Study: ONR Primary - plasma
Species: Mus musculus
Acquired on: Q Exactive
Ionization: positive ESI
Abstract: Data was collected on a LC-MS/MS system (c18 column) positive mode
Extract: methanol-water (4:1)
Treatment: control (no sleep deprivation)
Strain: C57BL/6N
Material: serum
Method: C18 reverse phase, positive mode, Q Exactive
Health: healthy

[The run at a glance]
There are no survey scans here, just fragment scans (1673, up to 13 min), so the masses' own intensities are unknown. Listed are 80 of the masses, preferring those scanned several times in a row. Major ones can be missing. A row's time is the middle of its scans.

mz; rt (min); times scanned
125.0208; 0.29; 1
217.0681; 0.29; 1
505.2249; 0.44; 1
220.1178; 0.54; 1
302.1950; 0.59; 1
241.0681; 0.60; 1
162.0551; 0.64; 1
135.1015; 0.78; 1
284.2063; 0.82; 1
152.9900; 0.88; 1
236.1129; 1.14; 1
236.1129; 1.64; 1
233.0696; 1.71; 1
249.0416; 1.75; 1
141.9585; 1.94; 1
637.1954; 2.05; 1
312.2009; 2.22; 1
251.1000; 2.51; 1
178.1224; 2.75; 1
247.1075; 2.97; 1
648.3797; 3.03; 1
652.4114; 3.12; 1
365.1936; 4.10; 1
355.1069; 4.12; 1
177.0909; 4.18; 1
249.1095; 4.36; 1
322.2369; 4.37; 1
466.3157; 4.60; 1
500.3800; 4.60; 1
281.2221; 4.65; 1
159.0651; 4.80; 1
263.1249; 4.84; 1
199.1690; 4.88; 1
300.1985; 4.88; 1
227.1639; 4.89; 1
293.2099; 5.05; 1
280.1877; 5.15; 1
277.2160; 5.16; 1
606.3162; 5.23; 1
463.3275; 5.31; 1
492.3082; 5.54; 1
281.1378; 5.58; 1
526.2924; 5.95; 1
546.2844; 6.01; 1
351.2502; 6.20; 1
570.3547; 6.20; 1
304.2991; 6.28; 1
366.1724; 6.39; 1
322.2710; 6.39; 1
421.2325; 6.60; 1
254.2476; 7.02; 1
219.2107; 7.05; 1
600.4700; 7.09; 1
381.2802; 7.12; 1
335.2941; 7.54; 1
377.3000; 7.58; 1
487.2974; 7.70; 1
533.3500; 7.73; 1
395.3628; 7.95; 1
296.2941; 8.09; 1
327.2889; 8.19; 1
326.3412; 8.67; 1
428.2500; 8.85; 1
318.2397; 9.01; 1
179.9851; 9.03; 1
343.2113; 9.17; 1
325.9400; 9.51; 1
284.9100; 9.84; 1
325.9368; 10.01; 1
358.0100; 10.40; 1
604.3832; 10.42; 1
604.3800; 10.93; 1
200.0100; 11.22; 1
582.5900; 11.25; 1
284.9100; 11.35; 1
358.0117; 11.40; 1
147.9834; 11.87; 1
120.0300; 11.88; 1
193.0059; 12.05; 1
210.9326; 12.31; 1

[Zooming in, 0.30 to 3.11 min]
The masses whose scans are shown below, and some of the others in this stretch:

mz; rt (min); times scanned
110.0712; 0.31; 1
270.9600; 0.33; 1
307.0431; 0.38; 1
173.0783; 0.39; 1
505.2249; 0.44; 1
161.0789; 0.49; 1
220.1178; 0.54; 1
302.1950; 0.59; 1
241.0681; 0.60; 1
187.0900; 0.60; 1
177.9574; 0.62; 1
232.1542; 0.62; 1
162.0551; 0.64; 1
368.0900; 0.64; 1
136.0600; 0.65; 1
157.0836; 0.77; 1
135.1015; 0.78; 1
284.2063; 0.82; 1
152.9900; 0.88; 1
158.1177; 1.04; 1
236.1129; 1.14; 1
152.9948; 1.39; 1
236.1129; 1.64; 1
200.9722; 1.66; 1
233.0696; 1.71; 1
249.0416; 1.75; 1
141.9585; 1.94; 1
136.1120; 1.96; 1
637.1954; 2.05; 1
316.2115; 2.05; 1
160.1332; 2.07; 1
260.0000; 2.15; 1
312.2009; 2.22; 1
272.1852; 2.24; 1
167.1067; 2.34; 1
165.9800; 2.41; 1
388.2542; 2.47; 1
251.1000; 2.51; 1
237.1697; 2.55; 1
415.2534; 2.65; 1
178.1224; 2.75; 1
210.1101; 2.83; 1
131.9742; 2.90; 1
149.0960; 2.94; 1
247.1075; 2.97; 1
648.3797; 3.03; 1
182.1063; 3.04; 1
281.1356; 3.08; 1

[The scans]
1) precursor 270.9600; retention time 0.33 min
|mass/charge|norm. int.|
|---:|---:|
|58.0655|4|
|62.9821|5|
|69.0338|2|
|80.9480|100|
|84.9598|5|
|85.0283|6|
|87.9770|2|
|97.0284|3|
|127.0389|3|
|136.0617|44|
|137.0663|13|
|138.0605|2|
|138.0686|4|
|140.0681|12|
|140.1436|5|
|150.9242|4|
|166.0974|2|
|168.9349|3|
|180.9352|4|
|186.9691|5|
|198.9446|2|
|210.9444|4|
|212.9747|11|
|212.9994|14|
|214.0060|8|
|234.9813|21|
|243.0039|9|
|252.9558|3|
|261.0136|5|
No formula scored well. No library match.

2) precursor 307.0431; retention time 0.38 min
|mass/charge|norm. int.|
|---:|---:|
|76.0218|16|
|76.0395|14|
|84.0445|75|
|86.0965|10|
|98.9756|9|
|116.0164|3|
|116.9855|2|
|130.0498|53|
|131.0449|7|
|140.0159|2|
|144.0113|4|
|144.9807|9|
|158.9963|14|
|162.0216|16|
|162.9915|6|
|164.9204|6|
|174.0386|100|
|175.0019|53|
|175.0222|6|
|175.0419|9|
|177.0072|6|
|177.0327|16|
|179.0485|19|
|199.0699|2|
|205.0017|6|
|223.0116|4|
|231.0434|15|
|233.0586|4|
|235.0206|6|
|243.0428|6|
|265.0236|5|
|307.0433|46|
Precursor loses C5H8O4 to 175.0019. Small ions: 130.0498 C5H8NO3+, 86.0965 C5H12N+, 84.0445 C4H6NO+, 76.0395 C2H6NO2+. Often a marker: 84.0445 (glutamate or glutamine fragment); isomers are possible. Tentative formulas, best first: C8H12N4O7P+, score 0.09. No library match.

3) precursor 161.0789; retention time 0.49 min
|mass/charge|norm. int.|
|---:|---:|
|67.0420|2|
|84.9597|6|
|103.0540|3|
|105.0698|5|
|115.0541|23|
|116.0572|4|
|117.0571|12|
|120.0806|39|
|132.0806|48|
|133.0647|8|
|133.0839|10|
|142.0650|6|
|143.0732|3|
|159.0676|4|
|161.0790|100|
Best ion formula, uncertain: C10H10NO+. What was isolated is the M+1 isotope of that ion. Estimated probability 0.84.

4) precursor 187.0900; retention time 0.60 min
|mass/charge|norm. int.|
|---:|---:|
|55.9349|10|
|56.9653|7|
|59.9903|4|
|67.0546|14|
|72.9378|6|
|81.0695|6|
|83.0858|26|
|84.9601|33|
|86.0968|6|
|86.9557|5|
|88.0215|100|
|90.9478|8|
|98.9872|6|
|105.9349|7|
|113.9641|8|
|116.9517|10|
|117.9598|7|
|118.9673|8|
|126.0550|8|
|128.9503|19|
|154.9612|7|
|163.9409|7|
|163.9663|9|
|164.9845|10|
Small ions: 86.0968 C5H12N+, 83.0858 C6H11+, 81.0695 C6H9+, 67.0546 C5H7+. No formula scored well. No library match.

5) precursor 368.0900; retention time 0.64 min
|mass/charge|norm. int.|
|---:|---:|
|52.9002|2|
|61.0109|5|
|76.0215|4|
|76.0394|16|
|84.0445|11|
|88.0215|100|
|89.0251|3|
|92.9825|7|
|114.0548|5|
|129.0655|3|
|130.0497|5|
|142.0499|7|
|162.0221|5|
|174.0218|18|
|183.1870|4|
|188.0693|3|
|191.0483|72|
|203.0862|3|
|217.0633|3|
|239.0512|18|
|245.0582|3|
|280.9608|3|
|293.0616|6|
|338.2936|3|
Small ions: 142.0499 C6H8NO3+, 130.0497 C5H8NO3+, 84.0445 C4H6NO+, 76.0394 C2H6NO2+. No formula scored well. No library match.

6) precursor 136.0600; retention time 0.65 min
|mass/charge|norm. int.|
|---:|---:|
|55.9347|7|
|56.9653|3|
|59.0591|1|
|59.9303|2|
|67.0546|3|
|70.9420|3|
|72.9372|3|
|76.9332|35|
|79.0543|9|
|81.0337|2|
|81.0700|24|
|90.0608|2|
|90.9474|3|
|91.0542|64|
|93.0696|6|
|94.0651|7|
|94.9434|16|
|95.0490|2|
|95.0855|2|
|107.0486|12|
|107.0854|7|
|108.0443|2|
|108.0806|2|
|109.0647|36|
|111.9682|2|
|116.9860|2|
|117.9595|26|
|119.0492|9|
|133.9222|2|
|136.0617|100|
Small ions: 67.0546 C5H7+. No formula scored well. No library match.

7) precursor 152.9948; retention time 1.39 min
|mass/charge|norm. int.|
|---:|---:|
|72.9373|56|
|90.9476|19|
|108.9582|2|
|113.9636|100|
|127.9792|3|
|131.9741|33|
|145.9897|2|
Reads as inorganic or metal-containing ion. Estimated probability 0.80.

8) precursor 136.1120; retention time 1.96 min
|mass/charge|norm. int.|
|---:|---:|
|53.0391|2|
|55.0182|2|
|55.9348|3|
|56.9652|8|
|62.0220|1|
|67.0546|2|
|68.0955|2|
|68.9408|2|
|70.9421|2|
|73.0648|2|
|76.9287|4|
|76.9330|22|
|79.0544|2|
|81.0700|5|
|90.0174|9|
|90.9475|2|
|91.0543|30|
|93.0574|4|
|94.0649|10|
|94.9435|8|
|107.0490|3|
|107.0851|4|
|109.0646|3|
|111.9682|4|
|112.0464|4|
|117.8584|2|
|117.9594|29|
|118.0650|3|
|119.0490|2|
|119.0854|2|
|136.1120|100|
Ion formula C9H14N+; adduct and structure open.

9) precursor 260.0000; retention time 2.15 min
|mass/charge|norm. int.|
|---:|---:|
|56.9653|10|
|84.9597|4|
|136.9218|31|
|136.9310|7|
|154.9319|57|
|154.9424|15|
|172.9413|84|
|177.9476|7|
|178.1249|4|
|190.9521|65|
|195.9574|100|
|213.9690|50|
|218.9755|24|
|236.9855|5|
Reads as inorganic or metal-containing ion. Estimated probability 0.80.

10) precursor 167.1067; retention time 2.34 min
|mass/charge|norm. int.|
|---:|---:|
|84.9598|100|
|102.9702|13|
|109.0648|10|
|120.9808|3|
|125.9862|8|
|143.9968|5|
Best ion formula, uncertain: C10H15O2+. Much of the strong signal is not assigned to this ion.

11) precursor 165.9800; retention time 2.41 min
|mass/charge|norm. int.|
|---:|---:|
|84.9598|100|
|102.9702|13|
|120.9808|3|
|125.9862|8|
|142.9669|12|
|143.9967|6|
Reads as inorganic or metal-containing ion. Estimated probability 0.80.

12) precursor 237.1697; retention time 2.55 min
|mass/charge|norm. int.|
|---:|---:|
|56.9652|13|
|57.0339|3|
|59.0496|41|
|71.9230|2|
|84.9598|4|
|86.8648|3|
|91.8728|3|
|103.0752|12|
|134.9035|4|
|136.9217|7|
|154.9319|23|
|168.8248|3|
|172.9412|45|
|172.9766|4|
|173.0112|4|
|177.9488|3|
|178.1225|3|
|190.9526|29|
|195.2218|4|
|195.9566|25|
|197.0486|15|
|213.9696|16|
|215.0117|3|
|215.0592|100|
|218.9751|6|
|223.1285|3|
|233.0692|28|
Best ion formula, uncertain: C11H25O5+. This scan alone may not settle the call. Much of the strong signal is not assigned to this ion.

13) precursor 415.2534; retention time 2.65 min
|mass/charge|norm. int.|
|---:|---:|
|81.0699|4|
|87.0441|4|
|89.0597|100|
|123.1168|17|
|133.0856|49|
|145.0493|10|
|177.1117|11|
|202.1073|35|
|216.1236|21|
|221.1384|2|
[M+H]+ of C18H38O10, probably Nonaethylene glycol, OCCOCCOCCOCCOCCOCCOCCOCCOCCO. Estimated probability 0.84. Likely class: Organooxygen compounds.
Assigned peaks:
87.0441 = C4H7O2+
89.0597 = C4H9O2+ (piece *CCOCCO)
123.1168 = C9H15+
133.0856 = C6H13O3+ (piece *CCOCCOCCO)
145.0493 = C6H9O4+
177.1117 = C8H17O4+ (piece *CCOCCOCCOCCO)
Candidates for C18H38O10 [M+H]+, with the chance of each:
Nonaethylene glycol, OCCOCCOCCOCCOCCOCCOCCOCCOCCO: 0.84
other: 0.16

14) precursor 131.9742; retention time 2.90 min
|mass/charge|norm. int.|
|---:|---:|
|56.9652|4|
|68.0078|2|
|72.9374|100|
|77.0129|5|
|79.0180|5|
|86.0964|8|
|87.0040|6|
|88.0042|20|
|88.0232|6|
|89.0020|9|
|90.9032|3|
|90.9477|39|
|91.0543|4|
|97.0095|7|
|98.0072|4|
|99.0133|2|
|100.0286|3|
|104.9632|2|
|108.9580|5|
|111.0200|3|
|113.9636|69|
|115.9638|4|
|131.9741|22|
Likely iron adduct ion: FeC2H6NO2+. Estimated probability 0.97.

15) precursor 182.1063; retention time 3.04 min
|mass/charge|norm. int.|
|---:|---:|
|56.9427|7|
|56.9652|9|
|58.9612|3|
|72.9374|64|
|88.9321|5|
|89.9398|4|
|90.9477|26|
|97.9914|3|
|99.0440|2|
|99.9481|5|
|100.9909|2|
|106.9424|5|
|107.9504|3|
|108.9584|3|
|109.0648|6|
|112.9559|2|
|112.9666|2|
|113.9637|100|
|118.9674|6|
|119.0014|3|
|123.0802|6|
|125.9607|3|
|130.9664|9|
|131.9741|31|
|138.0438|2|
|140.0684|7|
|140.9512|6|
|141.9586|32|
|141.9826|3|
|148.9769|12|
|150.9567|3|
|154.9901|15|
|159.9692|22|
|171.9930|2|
Small ions: 123.0802 C8H11O+, 109.0648 C7H9O+. No formula scored well. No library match.

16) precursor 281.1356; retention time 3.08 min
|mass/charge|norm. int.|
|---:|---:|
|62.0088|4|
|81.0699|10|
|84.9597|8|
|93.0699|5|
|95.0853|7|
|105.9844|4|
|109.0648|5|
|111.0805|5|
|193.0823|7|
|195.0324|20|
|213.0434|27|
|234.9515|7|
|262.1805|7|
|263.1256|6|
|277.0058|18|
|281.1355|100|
Precursor loses H2O to 263.1256. Small ions: 111.0805 C7H11O+, 109.0648 C7H9O+, 95.0853 C7H11+, 93.0699 C7H9+, 81.0699 C6H9+. No formula scored well. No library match.

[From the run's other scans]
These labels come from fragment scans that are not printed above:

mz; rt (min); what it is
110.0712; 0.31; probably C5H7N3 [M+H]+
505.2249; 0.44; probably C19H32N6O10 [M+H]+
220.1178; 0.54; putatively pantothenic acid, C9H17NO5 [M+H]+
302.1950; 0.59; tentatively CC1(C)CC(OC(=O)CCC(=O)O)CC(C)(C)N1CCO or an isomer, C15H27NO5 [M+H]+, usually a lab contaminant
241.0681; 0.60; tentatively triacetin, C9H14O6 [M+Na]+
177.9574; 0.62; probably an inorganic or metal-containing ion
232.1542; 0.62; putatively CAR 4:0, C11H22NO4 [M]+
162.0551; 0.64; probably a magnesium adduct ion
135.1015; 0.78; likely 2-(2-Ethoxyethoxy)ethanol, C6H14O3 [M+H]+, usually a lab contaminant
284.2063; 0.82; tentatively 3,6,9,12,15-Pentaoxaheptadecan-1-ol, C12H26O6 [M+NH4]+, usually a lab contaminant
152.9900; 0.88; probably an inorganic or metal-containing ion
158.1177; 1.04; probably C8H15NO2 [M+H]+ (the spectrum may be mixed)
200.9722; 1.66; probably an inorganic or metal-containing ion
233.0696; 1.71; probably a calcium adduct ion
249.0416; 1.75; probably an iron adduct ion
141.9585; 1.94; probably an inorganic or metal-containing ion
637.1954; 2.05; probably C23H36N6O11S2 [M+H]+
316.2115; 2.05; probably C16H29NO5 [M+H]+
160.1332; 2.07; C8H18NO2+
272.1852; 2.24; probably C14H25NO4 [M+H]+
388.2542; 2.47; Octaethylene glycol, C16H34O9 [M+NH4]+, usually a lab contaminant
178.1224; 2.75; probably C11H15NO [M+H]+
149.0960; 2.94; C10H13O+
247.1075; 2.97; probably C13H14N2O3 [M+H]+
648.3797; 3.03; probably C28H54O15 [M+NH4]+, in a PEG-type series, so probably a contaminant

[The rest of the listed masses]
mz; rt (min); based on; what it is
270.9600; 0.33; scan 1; unknown
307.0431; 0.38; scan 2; unknown
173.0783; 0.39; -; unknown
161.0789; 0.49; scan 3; perhaps an isotope peak of C10H10NO+
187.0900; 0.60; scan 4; unknown
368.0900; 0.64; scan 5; unknown
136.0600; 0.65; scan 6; unknown
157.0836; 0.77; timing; probably [M+Na]+ of the molecule that gives 135.1015 (likely 2-(2-Ethoxyethoxy)ethanol), usually a lab contaminant
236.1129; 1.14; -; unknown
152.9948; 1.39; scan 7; probably an inorganic or metal-containing ion
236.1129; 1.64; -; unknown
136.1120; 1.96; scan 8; probably C9H14N+
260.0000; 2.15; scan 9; probably an inorganic or metal-containing ion
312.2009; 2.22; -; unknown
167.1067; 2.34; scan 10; tentatively C10H15O2+ (the spectrum may be mixed)
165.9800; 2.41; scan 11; probably an inorganic or metal-containing ion
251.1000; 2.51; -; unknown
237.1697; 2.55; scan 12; tentatively C11H25O5+ (the spectrum may be mixed)
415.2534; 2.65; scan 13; likely Nonaethylene glycol, C18H38O10 [M+H]+, usually a lab contaminant
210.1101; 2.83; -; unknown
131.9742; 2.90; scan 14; probably an iron adduct ion
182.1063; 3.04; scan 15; unknown
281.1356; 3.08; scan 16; unknown

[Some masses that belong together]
- At 0.78 min, 2 masses probably come from one molecule, likely 2-(2-Ethoxyethoxy)ethanol (C6H14O3), usually a lab contaminant: 135.1015 [M+H]+ and 157.0836 [M+Na]+.